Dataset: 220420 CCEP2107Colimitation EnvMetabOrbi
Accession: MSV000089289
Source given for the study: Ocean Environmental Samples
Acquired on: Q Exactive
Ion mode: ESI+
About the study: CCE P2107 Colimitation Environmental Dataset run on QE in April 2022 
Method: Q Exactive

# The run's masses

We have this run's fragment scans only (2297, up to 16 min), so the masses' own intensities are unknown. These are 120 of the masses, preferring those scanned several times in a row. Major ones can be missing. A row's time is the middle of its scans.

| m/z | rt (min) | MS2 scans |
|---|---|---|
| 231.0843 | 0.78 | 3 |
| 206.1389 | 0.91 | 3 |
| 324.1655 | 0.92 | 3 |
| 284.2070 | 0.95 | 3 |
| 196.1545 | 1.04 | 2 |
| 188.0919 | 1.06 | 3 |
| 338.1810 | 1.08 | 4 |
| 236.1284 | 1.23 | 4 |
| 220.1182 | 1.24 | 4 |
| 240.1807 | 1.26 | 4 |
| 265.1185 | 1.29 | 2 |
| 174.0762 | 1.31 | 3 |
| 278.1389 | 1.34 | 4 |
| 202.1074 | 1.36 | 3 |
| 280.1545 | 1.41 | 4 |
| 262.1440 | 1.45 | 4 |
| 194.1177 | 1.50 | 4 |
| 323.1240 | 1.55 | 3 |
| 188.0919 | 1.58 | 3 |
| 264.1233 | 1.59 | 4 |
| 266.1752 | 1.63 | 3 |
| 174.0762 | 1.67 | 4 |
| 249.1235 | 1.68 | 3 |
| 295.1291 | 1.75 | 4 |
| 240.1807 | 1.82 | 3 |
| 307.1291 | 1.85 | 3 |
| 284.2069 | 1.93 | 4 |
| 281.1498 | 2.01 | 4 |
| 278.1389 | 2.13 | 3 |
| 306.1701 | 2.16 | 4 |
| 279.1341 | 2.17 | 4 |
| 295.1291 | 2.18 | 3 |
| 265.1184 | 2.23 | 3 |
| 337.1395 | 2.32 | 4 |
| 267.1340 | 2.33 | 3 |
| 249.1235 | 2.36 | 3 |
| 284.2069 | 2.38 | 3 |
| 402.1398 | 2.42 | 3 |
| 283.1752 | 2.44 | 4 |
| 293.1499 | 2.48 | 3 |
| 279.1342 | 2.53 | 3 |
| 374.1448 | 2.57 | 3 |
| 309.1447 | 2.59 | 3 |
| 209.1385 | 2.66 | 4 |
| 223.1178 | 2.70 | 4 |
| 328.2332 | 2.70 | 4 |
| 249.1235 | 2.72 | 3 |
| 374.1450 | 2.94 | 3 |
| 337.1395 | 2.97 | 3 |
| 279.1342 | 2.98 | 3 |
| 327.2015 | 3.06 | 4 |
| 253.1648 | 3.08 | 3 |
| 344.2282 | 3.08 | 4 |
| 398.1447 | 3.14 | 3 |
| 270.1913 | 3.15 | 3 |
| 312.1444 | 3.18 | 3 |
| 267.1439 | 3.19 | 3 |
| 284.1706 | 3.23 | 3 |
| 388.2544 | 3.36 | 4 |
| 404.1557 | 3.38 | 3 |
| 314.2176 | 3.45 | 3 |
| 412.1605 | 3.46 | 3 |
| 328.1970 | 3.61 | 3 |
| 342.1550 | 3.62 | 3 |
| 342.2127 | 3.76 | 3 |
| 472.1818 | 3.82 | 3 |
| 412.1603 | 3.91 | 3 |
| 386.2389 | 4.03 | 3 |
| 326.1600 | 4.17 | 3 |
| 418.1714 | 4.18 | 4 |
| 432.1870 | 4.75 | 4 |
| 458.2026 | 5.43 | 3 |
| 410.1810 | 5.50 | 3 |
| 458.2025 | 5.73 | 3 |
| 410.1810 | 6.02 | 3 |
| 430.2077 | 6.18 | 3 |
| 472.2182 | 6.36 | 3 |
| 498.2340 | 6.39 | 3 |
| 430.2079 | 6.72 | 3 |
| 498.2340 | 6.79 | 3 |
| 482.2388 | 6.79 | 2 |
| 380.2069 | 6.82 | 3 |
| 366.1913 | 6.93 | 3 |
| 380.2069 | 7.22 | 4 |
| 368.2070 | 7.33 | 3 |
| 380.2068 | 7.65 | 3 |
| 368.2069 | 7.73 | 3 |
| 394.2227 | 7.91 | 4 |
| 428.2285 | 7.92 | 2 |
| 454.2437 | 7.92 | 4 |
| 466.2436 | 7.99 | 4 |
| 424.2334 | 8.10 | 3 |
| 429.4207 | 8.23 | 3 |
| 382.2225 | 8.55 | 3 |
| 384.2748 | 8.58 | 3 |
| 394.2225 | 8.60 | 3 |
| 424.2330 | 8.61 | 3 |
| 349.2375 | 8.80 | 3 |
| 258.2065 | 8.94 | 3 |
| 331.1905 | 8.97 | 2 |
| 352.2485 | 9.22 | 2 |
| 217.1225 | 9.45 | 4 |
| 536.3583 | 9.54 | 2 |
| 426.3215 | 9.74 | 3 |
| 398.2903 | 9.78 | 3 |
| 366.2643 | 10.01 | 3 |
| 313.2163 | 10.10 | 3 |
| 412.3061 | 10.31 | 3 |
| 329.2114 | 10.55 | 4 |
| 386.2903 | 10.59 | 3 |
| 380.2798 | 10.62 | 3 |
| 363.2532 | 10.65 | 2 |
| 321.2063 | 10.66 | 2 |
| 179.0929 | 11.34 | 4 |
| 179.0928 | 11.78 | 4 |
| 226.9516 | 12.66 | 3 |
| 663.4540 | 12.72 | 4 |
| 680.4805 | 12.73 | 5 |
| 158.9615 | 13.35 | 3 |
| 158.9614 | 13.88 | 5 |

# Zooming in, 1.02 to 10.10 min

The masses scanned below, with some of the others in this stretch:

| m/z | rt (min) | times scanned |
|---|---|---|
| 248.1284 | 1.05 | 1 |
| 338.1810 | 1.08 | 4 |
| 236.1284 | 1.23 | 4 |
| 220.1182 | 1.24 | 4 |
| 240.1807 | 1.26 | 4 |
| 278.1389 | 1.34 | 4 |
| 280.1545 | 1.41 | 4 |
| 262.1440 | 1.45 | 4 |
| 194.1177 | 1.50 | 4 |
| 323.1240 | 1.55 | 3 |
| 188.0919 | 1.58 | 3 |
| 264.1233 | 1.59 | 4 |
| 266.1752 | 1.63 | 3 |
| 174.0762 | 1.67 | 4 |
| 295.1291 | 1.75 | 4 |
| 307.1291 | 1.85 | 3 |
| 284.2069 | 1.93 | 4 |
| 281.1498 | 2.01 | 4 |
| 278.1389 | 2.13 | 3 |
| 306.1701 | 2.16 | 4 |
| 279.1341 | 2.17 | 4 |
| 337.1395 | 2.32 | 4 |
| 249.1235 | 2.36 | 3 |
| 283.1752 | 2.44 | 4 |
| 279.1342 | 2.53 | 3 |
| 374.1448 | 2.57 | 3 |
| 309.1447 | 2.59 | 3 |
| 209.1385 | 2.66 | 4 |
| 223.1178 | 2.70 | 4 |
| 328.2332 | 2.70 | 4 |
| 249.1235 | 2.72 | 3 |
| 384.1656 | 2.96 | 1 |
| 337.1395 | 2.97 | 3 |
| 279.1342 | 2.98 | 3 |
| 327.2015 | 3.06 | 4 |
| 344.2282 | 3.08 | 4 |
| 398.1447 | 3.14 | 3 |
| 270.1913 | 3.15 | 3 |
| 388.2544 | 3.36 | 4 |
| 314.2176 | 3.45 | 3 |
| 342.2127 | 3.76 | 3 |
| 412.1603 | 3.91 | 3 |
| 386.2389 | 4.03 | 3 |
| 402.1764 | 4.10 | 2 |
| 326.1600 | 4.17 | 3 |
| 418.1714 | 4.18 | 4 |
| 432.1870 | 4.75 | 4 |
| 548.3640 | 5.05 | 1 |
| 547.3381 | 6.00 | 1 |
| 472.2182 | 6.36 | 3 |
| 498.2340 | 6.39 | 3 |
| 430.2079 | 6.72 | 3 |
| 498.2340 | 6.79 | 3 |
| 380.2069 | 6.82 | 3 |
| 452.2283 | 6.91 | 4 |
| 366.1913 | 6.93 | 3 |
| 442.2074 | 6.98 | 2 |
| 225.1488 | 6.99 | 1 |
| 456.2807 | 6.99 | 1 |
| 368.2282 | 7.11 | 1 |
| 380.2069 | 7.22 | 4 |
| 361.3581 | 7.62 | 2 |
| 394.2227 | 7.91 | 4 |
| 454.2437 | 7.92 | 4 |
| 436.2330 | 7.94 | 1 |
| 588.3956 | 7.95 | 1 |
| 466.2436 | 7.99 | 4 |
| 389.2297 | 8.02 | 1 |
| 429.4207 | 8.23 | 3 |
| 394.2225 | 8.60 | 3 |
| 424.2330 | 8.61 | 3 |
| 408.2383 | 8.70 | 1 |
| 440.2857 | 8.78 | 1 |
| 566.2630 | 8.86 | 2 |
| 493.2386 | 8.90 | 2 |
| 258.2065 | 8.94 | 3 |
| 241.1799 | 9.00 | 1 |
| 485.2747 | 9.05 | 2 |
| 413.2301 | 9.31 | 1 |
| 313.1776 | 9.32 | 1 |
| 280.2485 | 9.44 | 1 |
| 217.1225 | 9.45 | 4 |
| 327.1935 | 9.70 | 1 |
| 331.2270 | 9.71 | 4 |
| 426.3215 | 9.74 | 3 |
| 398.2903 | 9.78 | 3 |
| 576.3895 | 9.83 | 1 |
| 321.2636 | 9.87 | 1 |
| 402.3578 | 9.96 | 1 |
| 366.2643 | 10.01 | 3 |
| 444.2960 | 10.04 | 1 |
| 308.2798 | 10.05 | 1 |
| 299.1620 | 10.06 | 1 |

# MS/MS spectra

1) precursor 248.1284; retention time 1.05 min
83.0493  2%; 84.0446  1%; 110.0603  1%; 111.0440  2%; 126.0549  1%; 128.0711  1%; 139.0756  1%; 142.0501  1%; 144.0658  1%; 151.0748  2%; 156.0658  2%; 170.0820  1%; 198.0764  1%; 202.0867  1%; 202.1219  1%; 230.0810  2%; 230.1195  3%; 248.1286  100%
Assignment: Tentative composition C14H18NO3+. Confidence 0.84.
Annotated peaks: 83.0493: C5H7O+ | 84.0446: C4H6NO+ | 110.0603: C6H8NO+ | 111.0440: C6H7O2+ | 126.0549: C6H8NO2+ | 128.0711: C6H10NO2+ | 139.0756: C8H11O2+ | 142.0501: C6H8NO3+ | 144.0658: C6H10NO3+ | 151.0748: C9H11O2+ (C5H7NO lost) | 156.0658: C7H10NO3+ (C7H8 lost) | 170.0820: C8H12NO3+ (C6H6 lost) | 202.0867: C12H12NO2+ (C2H6O lost) | 248.1286: C14H18NO3+ (precursor)

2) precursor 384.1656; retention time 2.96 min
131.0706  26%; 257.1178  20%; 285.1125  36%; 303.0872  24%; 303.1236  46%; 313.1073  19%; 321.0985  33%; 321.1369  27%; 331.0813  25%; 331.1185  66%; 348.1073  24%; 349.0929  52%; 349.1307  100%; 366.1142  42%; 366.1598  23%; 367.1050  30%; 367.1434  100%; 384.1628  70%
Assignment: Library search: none. No formula scored well. Low-mass fragments fit 131.0706 C6H11O3+.

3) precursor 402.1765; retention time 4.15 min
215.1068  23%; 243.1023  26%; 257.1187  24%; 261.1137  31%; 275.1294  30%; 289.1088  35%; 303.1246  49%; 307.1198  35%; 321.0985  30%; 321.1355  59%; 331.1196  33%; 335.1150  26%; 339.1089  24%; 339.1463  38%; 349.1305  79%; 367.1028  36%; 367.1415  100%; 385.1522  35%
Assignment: Ion formula C18H28NO9+; adduct and structure open. A better scan would help confirm this.

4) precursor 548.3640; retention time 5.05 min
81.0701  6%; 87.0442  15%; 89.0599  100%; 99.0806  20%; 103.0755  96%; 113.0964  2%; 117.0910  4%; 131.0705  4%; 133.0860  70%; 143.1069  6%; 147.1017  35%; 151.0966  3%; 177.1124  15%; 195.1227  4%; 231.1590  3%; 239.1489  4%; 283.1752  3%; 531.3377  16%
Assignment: Tentatively COCCOCCOCCOCCOCCOCCOCCOCCOCCOCCOCCOC (C24H50O12, [M+NH4]+). Confidence 0.53.
Annotated peaks: 81.0701: C6H9+ | 87.0442: C4H7O2+ | 89.0599: C4H9O2+ | 99.0806: C6H11O+ | 103.0755: C5H11O2+ | 131.0705: C6H11O3+ | 133.0860: C6H13O3+ | 143.1069: C8H15O2+ | 147.1017: C7H15O3+ | 177.1124: C8H17O4+ | 239.1489: C10H23O6+ | 531.3377: C24H51O12+ (NH3 lost)
Candidates for C24H50O12 [M+NH4]+, with the chance of each: COCCOCCOCCOCCOCCOCCOCCOCCOCCOCCOCCOC 0.53 | not listed 0.47

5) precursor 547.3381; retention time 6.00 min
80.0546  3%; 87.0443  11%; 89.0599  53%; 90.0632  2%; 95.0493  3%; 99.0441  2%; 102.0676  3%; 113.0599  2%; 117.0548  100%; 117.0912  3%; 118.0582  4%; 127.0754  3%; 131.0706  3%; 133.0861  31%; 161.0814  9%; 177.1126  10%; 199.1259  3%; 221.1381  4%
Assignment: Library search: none. No formula scored well. Low-mass fragments fit 161.0814 C7H13O4+, 133.0861 C6H13O3+, 117.0548 C5H9O3+, 89.0599 C4H9O2+, 87.0443 C4H7O2+. Possible markers: 133.0861 (polyethylene glycol unit), 89.0599 (polyethylene glycol unit).

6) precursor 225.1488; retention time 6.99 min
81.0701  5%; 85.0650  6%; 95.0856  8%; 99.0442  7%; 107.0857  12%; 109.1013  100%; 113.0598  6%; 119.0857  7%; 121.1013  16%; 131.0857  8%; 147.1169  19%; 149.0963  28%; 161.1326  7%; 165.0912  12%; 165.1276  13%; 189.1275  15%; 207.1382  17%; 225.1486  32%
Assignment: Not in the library, but it fragments like 7-methylidene-10-oxo-4-propan-2-ylundec-5-enoic acid (C=C(C=CC(CCC(=O)O)C(C)C)CCC(C)=O) offset by -28.0313 = -C2H4. (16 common, 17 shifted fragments) Likely C13H20O3, observed as [M+H]+. The scaffold is a hypothesis.
Annotated peaks: 81.0701: C6H9+ | 85.0650: C5H9O+ | 95.0856: C7H11+ | 99.0442: C5H7O2+ | 107.0857: C8H11+ | 109.1013: C8H13+ | 113.0598: C6H9O2+ | 119.0857: C9H11+ | 121.1013: C9H13+ | 131.0857: C10H11+ | 147.1169: C11H15+ (C2H6O3 lost) | 149.0963: C10H13O+ (C3H8O2 lost) | 161.1326: C12H17+ (CH2O2 + H2O lost) | 165.0912: C10H13O2+ (C3H8O lost) | 165.1276: C11H17O+ (C2H4O2 lost) | 189.1275: C13H17O+ (2 H2O lost) | 207.1382: C13H19O2+ (H2O lost) | 225.1486: C13H21O3+ (precursor)

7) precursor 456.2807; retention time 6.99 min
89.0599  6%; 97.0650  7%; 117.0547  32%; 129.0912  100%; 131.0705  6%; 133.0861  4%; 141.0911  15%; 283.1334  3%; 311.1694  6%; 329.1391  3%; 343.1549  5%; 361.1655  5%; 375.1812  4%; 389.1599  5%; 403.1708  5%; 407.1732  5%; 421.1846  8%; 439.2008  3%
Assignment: Likely formula C20H38O10 ([M+NH4]+, ion C20H42NO10+). Confidence 0.97.
Annotated peaks: 89.0599: C4H9O2+ | 97.0650: C6H9O+ | 117.0547: C5H9O3+ | 129.0912: C7H13O2+ | 131.0705: C6H11O3+ | 133.0861: C6H13O3+ | 141.0911: C8H13O2+ | 311.1694: C13H27O8+

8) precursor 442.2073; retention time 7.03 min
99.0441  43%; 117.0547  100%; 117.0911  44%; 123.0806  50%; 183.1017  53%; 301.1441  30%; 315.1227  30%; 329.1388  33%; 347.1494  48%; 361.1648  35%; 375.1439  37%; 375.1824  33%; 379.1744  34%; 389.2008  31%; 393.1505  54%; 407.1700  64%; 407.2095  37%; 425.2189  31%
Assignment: Likely formula C21H28O9 ([M+NH4]+, ion C21H32NO9+). Confidence 0.98.
Annotated peaks: 99.0441: C5H7O2+ | 117.0547: C5H9O3+ | 117.0911: C6H13O2+ | 123.0806: C8H11O+ | 183.1017: C10H15O3+ | 301.1441: C18H21O4+ | 315.1227: C18H19O5+ | 329.1388: C19H21O5+ | 347.1494: C19H23O6+ | 361.1648: C20H25O6+ | 375.1439: C20H23O7+ | 407.1700: C21H27O8+ (H2O + NH3 lost)

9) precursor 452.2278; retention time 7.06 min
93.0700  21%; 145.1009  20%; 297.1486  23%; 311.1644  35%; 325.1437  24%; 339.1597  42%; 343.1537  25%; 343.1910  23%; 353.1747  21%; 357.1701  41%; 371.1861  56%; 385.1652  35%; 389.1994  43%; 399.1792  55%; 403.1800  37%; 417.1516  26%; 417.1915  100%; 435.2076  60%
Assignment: Likely formula C23H30O8 ([M+NH4]+, ion C23H34NO8+). Confidence 0.96.
Annotated peaks: 93.0700: C7H9+ | 145.1009: C11H13+ | 311.1644: C20H23O3+ | 325.1437: C20H21O4+ | 339.1597: C21H23O4+ | 343.1537: C20H23O5+ | 343.1910: C21H27O4+ | 353.1747: C22H25O4+ | 357.1701: C21H25O5+ | 371.1861: C22H27O5+ | 385.1652: C22H25O6+ | 417.1915: C23H29O7+ (H2O + NH3 lost)

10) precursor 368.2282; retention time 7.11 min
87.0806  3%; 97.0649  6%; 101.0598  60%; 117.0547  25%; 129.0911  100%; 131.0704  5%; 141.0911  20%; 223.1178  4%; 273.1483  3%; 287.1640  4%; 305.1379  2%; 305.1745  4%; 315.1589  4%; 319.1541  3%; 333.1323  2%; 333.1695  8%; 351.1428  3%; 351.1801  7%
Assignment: Likely formula C16H30O8 ([M+NH4]+, ion C16H34NO8+). Confidence 0.93.
Annotated peaks: 97.0649: C6H9O+ | 101.0598: C5H9O2+ | 117.0547: C5H9O3+ | 129.0911: C7H13O2+ | 131.0704: C6H11O3+ | 141.0911: C8H13O2+ | 223.1178: C9H19O6+

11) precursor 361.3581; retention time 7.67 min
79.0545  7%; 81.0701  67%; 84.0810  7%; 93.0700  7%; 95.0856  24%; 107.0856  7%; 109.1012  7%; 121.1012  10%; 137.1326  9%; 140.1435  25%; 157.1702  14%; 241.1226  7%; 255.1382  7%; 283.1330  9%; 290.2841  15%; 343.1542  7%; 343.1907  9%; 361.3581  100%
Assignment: Likely formula C24H44N2 ([M+H]+, ion C24H45N2+). Confidence 0.87.
Annotated peaks: 79.0545: C6H7+ | 81.0701: C6H9+ | 84.0810: C5H10N+ | 93.0700: C7H9+ | 95.0856: C7H11+ | 107.0856: C8H11+ | 109.1012: C8H13+ | 121.1012: C9H13+ | 137.1326: C10H17+ | 140.1435: C9H18N+ | 157.1702: C9H21N2+ | 290.2841: C20H36N+ (C4H9N lost) | 361.3581: C24H45N2+ (precursor)

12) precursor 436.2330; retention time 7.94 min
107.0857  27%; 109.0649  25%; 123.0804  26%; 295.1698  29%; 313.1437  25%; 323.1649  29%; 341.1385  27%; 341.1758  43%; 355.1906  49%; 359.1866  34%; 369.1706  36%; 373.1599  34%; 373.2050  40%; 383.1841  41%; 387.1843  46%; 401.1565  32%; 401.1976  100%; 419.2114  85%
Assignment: Likely formula C23H30O7 ([M+NH4]+, ion C23H34NO7+). Confidence 0.97.
Annotated peaks: 107.0857: C8H11+ | 109.0649: C7H9O+ | 123.0804: C8H11O+ | 295.1698: C20H23O2+ | 323.1649: C21H23O3+ | 341.1385: C20H21O5+ | 341.1758: C21H25O4+ | 355.1906: C22H27O4+ | 359.1866: C21H27O5+ (C2H7NO2 lost) | 369.1706: C22H25O5+

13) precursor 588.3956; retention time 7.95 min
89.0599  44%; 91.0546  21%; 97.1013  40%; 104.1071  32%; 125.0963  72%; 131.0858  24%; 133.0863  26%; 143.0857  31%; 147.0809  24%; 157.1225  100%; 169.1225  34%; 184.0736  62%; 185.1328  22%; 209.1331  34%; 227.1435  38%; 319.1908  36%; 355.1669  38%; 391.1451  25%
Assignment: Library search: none. No formula scored well. Low-mass fragments fit 169.1225 C10H17O2+, 157.1225 C9H17O2+, 143.0857 C11H11+, 133.0863 C6H13O3+, 131.0858 C10H11+, 125.0963 C8H13O+, 104.1071 C5H14NO+, 97.1013 C7H13+, 91.0546 C7H7+, 89.0599 C4H9O2+. Possible markers: 133.0863 (polyethylene glycol unit), 104.1071 (choline), 91.0546 (benzyl or tropylium).

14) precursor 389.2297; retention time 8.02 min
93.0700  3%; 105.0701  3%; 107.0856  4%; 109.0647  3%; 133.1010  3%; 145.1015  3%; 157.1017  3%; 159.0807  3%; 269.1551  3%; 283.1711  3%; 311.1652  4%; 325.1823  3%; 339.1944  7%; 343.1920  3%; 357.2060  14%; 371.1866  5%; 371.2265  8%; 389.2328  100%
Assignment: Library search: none. No formula scored well. Low-mass fragments fit 157.1017 C12H13+, 145.1015 C11H13+, 133.1010 C10H13+, 109.0647 C7H9O+, 107.0856 C8H11+, 105.0701 C8H9+, 93.0700 C7H9+.

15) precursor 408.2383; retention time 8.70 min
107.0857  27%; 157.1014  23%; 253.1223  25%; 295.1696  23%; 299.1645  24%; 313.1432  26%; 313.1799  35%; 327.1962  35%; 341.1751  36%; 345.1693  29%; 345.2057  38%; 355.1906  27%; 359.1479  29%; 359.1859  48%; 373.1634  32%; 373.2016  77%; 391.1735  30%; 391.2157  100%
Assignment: Ion formula C22H34NO6+; adduct and structure open. Confidence 1.00.
Annotated peaks: 107.0857: C8H11+ | 157.1014: C12H13+ | 295.1696: C20H23O2+ | 299.1645: C19H23O3+ | 313.1432: C19H21O4+ | 313.1799: C20H25O3+ | 327.1962: C21H27O3+ | 341.1751: C21H25O4+ | 345.1693: C20H25O5+ | 345.2057: C21H29O4+ (CH5NO2 lost) | 355.1906: C22H27O4+ (2 H2O + NH3 lost) | 359.1859: C21H27O5+ | 373.2016: C22H29O5+ (H2O + NH3 lost)

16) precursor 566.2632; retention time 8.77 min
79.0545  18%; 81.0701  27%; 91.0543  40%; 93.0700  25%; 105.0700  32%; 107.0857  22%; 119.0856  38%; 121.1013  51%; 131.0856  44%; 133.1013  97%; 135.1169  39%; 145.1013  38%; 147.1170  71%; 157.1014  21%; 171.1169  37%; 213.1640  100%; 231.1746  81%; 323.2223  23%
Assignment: Tentatively the lipid SQMG 16:4 (C25H40O11S, [M+NH4]+). Confidence 0.56.
Annotated peaks: 79.0545: C6H7+ | 81.0701: C6H9+ | 91.0543: C7H7+ | 93.0700: C7H9+ | 105.0700: C8H9+ | 107.0857: C8H11+ | 119.0856: C9H11+ | 121.1013: C9H13+ | 131.0856: C10H11+ | 133.1013: C10H13+ | 135.1169: C10H15+ | 145.1013: C11H13+ | 147.1170: C11H15+ | 157.1014: C12H13+ | 171.1169: C13H15+ | 213.1640: C16H21+ | 231.1746: C16H23O+ | 323.2223: C19H31O4+

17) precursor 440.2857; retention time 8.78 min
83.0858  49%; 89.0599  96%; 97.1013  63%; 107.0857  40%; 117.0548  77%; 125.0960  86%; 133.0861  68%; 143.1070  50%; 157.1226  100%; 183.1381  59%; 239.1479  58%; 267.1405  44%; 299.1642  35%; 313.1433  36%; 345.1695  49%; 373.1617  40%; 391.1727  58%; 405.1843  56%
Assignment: Tentative composition C20H42NO9+. Confidence 0.53.
Annotated peaks: 83.0858: C6H11+ | 89.0599: C4H9O2+ | 97.1013: C7H13+ | 107.0857: C8H11+ | 117.0548: C5H9O3+ | 125.0960: C8H13O+ | 133.0861: C6H13O3+ | 143.1070: C8H15O2+ | 157.1226: C9H17O2+ | 183.1381: C11H19O2+

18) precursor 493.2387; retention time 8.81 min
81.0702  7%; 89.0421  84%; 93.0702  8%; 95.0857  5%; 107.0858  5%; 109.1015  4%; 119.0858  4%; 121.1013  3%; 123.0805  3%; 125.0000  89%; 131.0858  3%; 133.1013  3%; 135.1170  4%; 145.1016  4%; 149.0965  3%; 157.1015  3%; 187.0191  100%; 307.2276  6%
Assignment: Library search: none. No formula scored well. Low-mass fragments fit 107.0858 C8H11+, 95.0857 C7H11+, 93.0702 C7H9+, 81.0702 C6H9+.

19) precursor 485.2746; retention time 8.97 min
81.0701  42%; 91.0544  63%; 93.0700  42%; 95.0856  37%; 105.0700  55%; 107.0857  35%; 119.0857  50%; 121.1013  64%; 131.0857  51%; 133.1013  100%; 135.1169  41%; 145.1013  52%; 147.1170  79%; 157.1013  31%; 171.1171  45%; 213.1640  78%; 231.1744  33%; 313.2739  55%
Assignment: Tentatively the lipid MGMG 16:4 (C25H40O9, [M+H]+). Confidence 0.60.
Annotated peaks: 81.0701: C6H9+ | 91.0544: C7H7+ | 93.0700: C7H9+ | 95.0856: C7H11+ | 105.0700: C8H9+ | 107.0857: C8H11+ | 119.0857: C9H11+ | 121.1013: C9H13+ | 131.0857: C10H11+ | 133.1013: C10H13+ | 135.1169: C10H15+ | 145.1013: C11H13+ | 147.1170: C11H15+ | 157.1013: C12H13+ | 171.1171: C13H15+ | 213.1640: C16H21+ | 231.1744: C16H23O+ | 313.2739: C19H37O3+

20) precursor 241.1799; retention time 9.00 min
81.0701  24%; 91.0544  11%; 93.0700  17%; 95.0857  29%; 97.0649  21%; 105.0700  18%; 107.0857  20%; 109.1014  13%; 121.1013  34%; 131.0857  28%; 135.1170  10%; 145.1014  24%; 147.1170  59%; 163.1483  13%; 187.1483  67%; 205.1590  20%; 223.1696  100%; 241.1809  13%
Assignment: Tentatively the lipid FA 14:2;O (C14H24O3, [M+H]+). Confidence 0.51.
Annotated peaks: 81.0701: C6H9+ | 91.0544: C7H7+ | 93.0700: C7H9+ | 95.0857: C7H11+ | 97.0649: C6H9O+ | 105.0700: C8H9+ | 107.0857: C8H11+ | 109.1014: C8H13+ | 121.1013: C9H13+ | 131.0857: C10H11+ | 135.1170: C10H15+ | 145.1014: C11H13+ | 147.1170: C11H15+ | 163.1483: C12H19+ (C2H6O3 lost) | 187.1483: C14H19+ (3 H2O lost) | 205.1590: C14H21O+ (2 H2O lost) | 223.1696: C14H23O2+ (H2O lost) | 241.1809: C14H25O3+ (precursor)

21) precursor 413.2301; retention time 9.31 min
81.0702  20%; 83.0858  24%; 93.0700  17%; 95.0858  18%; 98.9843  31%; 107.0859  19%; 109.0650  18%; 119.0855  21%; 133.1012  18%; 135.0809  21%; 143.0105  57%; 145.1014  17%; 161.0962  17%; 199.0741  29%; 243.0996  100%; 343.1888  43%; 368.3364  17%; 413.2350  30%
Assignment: Likely formula C18H37O8P ([M+H]+, ion C18H38O8P+). Confidence 0.88. Class: Organic phosphoric acids and derivatives.
Annotated peaks: 81.0702: C6H9+ | 83.0858: C6H11+ | 93.0700: C7H9+ | 95.0858: C7H11+ | 98.9843: H4O4P+ | 107.0859: C8H11+ | 109.0650: C7H9O+ | 119.0855: C9H11+ | 133.1012: C10H13+ | 135.0809: C9H11O+ | 143.0105: C2H8O5P+ | 145.1014: C11H13+ | 161.0962: C11H13O+ | 199.0741: C6H16O5P+ | 243.0996: C8H20O6P+ | 343.1888: C14H32O7P+ (C4H6O lost) | 413.2350: C18H38O8P+ (precursor)

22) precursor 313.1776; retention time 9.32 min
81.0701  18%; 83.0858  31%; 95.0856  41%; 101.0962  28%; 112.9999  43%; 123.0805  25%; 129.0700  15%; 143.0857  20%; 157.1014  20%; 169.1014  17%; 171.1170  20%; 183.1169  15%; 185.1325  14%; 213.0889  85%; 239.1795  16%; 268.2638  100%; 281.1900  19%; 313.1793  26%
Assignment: Tentative composition C20H25O3+. Confidence 0.74.
Annotated peaks: 81.0701: C6H9+ | 83.0858: C6H11+ | 95.0856: C7H11+ | 101.0962: C6H13O+ | 123.0805: C8H11O+ | 129.0700: C10H9+ | 143.0857: C11H11+ | 157.1014: C12H13+ | 169.1014: C13H13+ | 171.1170: C13H15+ | 183.1169: C14H15+ | 185.1325: C14H17+ | 239.1795: C18H23+ (C2H2O3 lost) | 313.1793: C20H25O3+ (precursor)

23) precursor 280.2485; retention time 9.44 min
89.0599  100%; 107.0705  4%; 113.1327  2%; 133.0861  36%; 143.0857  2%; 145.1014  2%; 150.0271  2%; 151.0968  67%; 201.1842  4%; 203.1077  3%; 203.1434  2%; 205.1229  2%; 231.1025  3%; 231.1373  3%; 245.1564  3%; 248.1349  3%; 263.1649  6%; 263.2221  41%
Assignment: [M+NH4]+ of C14H30O4; a weak lead is 2-[2-(2-octoxyethoxy)ethoxy]ethanol, CCCCCCCCOCCOCCOCCO or something close to it. Confidence 0.52. Class: Organooxygen compounds.
Annotated peaks: 151.0968: C6H15O4+ | 201.1842: C12H25O2+ | 263.2221: C14H31O4+ (NH3 lost)
Candidates for C14H30O4 [M+NH4]+, with the chance of each: 2-[2-(2-octoxyethoxy)ethoxy]ethanol, CCCCCCCCOCCOCCOCCO 0.43 | not listed 0.57

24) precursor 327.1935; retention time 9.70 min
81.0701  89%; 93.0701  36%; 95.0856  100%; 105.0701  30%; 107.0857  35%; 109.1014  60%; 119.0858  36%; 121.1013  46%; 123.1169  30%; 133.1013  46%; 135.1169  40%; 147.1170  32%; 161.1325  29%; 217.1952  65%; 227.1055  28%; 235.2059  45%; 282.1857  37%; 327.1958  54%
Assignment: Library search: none. No formula scored well. Low-mass fragments fit 161.1325 C12H17+, 147.1170 C11H15+, 135.1169 C10H15+, 133.1013 C10H13+, 123.1169 C9H15+, 121.1013 C9H13+, 119.0858 C9H11+, 109.1014 C8H13+, 107.0857 C8H11+, 105.0701 C8H9+, 95.0856 C7H11+, 93.0701 C7H9+, 81.0701 C6H9+.

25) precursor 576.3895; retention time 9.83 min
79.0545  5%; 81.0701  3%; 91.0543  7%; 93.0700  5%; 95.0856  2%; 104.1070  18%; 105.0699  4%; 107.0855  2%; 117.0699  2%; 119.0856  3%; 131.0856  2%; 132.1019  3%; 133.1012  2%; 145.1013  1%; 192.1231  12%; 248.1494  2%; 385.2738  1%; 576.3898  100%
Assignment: Ion formula C33H54NO7+; adduct and structure open. Confidence 0.99.
Annotated peaks: 79.0545: C6H7+ | 81.0701: C6H9+ | 91.0543: C7H7+ | 93.0700: C7H9+ | 95.0856: C7H11+ | 104.1070: C5H14NO+ | 105.0699: C8H9+ | 107.0855: C8H11+ | 117.0699: C9H9+ | 119.0856: C9H11+ | 131.0856: C10H11+ | 132.1019: C6H14NO2+ | 133.1012: C10H13+ | 145.1013: C11H13+ | 192.1231: C8H18NO4+ | 248.1494: C11H22NO5+ | 385.2738: C25H37O3+ | 576.3898: C33H54NO7+ (precursor)

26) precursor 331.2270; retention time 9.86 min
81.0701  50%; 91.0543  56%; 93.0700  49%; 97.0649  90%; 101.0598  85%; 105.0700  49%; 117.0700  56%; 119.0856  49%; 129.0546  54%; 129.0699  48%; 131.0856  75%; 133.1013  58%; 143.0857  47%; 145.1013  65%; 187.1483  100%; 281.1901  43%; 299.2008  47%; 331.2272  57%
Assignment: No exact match. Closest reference: FA 20:5;O ([M+H-H2O]+ 301.2162), shifted by +30.0106 (+CH2O). 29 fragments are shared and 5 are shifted. That gives C21H31O3+. Treat the relationship as a lead only.
Annotated peaks: 81.0701: C6H9+ | 91.0543: C7H7+ | 93.0700: C7H9+ | 97.0649: C6H9O+ | 105.0700: C8H9+ | 117.0700: C9H9+ | 119.0856: C9H11+ | 129.0699: C10H9+ | 131.0856: C10H11+ | 133.1013: C10H13+ | 143.0857: C11H11+ | 145.1013: C11H13+ | 187.1483: C14H19+ | 331.2272: C21H31O3+ (precursor)

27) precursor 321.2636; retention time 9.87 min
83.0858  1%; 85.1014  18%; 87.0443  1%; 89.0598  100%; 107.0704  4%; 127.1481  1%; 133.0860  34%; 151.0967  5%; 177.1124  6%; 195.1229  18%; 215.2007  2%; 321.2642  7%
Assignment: Ion formula C17H37O5+; adduct and structure open. Confidence 1.00. Class: Organooxygen compounds.
Annotated peaks: 85.1014: C6H13+ | 107.0704: C4H11O3+ | 151.0967: C6H15O4+ | 195.1229: C8H19O5+ | 321.2642: C17H37O5+ (precursor)

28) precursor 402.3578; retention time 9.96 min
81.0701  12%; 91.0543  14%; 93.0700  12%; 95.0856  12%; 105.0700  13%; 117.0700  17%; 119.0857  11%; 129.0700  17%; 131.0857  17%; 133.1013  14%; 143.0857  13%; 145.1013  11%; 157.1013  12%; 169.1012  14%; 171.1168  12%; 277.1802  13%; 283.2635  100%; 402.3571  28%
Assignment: Tentative composition C23H48NO4+. This ion alone may not settle the call. Confidence 0.66.
Annotated peaks: 81.0701: C6H9+ | 91.0543: C7H7+ | 93.0700: C7H9+ | 95.0856: C7H11+ | 105.0700: C8H9+ | 117.0700: C9H9+ | 119.0857: C9H11+ | 129.0700: C10H9+ | 131.0857: C10H11+ | 133.1013: C10H13+ | 143.0857: C11H11+ | 145.1013: C11H13+ | 157.1013: C12H13+ | 171.1168: C13H15+ | 283.2635: C18H35O2+ | 402.3571: C23H48NO4+ (precursor)

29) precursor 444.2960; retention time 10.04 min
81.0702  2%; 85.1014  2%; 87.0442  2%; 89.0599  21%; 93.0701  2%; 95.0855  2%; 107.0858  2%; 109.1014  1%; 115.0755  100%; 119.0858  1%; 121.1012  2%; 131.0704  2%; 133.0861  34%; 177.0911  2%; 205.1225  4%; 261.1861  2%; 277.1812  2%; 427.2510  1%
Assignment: Tentative composition C23H42NO7+. This spectrum alone may not be enough to confirm it. Confidence 0.67.
Annotated peaks: 89.0599: C4H9O2+ | 115.0755: C6H11O2+ | 133.0861: C6H13O3+ | 205.1225: C13H17O2+

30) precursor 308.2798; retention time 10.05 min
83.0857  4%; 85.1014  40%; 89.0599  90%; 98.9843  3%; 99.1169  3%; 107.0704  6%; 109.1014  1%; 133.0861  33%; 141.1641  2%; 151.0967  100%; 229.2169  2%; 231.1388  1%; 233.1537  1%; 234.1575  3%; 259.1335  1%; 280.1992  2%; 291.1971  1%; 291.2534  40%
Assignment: [M+NH4]+ of C16H34O4; a weak lead is 2-[2-(2-decoxyethoxy)ethoxy]ethanol, CCCCCCCCCCOCCOCCOCCO or something close to it. Confidence 0.56. Class: Organooxygen compounds.
Annotated peaks: 85.1014: C6H13+ | 107.0704: C4H11O3+ | 151.0967: C6H15O4+ | 291.2534: C16H35O4+ (NH3 lost)

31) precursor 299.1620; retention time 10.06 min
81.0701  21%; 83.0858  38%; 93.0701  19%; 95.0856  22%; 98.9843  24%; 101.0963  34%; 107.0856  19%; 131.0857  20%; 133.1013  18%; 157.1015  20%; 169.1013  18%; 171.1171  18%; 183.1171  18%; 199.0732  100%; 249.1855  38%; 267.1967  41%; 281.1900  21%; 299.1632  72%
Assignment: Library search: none. No formula scored well. Low-mass fragments fit 171.1171 C13H15+, 157.1015 C12H13+, 133.1013 C10H13+, 131.0857 C10H11+, 107.0856 C8H11+, 101.0963 C6H13O+, 95.0856 C7H11+, 93.0701 C7H9+, 83.0858 C6H11+, 81.0701 C6H9+.

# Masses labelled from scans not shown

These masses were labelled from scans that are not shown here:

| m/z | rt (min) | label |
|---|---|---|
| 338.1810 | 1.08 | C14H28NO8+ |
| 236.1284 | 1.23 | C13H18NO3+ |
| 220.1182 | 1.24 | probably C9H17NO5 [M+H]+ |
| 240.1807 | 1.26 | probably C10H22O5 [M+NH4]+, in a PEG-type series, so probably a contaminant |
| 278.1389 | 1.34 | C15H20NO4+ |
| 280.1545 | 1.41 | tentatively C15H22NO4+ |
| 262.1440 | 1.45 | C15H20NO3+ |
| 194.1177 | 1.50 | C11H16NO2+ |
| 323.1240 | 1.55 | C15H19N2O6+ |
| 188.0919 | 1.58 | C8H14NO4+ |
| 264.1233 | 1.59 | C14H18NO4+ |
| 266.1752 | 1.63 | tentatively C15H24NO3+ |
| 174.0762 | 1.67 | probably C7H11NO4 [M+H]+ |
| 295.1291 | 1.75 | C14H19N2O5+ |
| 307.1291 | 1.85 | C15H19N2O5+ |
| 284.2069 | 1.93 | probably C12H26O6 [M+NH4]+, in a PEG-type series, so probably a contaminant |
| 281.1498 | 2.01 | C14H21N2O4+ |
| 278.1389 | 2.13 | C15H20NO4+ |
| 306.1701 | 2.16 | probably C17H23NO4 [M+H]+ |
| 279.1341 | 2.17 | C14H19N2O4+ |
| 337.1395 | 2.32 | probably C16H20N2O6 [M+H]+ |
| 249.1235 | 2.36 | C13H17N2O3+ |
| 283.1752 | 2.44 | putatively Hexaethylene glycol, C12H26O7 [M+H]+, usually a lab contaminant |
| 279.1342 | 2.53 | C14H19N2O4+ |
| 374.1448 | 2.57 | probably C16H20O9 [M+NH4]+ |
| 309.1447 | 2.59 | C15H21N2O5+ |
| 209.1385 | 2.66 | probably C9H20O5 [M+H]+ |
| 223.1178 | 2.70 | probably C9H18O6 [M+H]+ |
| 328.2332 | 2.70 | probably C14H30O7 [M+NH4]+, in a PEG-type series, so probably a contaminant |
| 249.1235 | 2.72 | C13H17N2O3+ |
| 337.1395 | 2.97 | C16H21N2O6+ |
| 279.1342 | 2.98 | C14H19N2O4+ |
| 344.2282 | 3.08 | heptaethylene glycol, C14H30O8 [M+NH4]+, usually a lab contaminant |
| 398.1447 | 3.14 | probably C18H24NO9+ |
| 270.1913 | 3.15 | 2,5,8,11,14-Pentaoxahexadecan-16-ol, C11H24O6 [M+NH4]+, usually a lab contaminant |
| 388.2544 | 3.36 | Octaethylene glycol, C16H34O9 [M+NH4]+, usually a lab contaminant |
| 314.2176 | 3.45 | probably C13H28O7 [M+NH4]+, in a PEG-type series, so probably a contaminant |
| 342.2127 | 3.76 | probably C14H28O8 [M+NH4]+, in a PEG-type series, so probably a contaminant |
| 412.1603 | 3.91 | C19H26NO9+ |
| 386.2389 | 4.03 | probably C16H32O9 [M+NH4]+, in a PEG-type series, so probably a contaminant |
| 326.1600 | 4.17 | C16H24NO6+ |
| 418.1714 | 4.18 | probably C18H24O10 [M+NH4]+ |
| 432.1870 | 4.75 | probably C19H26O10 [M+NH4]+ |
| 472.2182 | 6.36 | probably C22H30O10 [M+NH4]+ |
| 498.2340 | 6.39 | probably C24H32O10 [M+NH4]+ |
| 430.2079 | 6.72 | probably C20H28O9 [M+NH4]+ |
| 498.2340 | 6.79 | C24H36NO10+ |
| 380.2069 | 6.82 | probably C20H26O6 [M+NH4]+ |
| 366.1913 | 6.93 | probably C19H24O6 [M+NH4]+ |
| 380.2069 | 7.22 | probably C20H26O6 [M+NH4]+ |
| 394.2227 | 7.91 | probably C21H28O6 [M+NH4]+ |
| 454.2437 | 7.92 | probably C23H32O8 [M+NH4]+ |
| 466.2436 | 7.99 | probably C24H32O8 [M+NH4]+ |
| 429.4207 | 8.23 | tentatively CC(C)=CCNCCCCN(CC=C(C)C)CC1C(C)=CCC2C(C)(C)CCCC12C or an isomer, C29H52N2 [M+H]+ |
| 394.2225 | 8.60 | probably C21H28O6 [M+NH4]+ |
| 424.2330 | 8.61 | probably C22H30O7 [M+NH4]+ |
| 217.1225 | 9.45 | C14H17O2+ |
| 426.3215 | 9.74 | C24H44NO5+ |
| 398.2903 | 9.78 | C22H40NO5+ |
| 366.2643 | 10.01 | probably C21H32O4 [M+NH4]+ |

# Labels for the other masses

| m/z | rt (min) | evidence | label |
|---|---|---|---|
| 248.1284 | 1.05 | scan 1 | tentatively C14H18NO3+ |
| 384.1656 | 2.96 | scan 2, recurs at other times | no label (perhaps background, or a peak's tail) |
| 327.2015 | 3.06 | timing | probably [M+H]+ of the molecule that gives 344.2282 (heptaethylene glycol), usually a lab contaminant |
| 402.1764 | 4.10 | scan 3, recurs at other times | probably C18H28NO9+ (perhaps background, or a peak's tail) |
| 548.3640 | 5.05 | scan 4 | tentatively COCCOCCOCCOCCOCCOCCOCCOCCOCCOCCOCCOC, C24H50O12 [M+NH4]+, usually a lab contaminant |
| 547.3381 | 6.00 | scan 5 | no label |
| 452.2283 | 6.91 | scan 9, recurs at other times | probably C23H30O8 [M+NH4]+ (perhaps background, or a peak's tail) |
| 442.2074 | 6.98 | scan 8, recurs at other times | probably C21H28O9 [M+NH4]+ (perhaps background, or a peak's tail) |
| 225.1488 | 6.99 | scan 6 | probably C13H20O3 [M+H]+ |
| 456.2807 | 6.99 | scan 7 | probably C20H38O10 [M+NH4]+, in a PEG-type series, so probably a contaminant |
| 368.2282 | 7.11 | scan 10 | probably C16H30O8 [M+NH4]+, in a PEG-type series, so probably a contaminant |
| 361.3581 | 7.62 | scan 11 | probably C24H44N2 [M+H]+ |
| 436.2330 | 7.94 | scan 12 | probably C23H30O7 [M+NH4]+ |
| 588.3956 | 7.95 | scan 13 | no label |
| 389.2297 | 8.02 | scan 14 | no label |
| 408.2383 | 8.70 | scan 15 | C22H34NO6+ |
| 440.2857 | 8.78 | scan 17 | tentatively C20H42NO9+, in a PEG-type series, so probably a contaminant |
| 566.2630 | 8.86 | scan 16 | tentatively SQMG 16:4, C25H40O11S [M+NH4]+ |
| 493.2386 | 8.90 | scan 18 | no label |
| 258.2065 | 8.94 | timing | probably [M+NH4]+ of the molecule that gives 241.1799 (tentatively FA 14:2;O) |
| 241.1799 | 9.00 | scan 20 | tentatively FA 14:2;O, C14H24O3 [M+H]+ |
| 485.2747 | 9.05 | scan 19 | tentatively MGMG 16:4, C25H40O9 [M+H]+ |
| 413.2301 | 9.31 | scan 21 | probably C18H37O8P [M+H]+ |
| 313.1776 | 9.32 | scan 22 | tentatively C20H25O3+ |
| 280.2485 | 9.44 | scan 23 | tentatively 2-[2-(2-octoxyethoxy)ethoxy]ethanol or an isomer, C14H30O4 [M+NH4]+, usually a lab contaminant |
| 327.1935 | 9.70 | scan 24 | no label |
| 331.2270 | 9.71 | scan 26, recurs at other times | C21H31O3+ (perhaps background, or a peak's tail) |
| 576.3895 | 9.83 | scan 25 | C33H54NO7+ |
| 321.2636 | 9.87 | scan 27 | C17H37O5+ |
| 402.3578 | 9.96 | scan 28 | tentatively C23H48NO4+ |
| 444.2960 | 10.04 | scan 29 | tentatively C23H42NO7+ |
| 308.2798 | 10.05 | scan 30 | tentatively 2-[2-(2-decoxyethoxy)ethoxy]ethanol or an isomer, C16H34O4 [M+NH4]+, usually a lab contaminant |
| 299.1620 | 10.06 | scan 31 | no label |

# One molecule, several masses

- At 3.08 min, 2 masses probably come from one molecule, heptaethylene glycol (C14H30O8), usually a lab contaminant: 344.2282 [M+NH4]+ and 327.2015 [M+H]+.
- At 9.00 min, 2 masses probably come from one molecule, tentatively FA 14:2;O (C14H24O3): 241.1799 [M+H]+ and 258.2065 [M+NH4]+.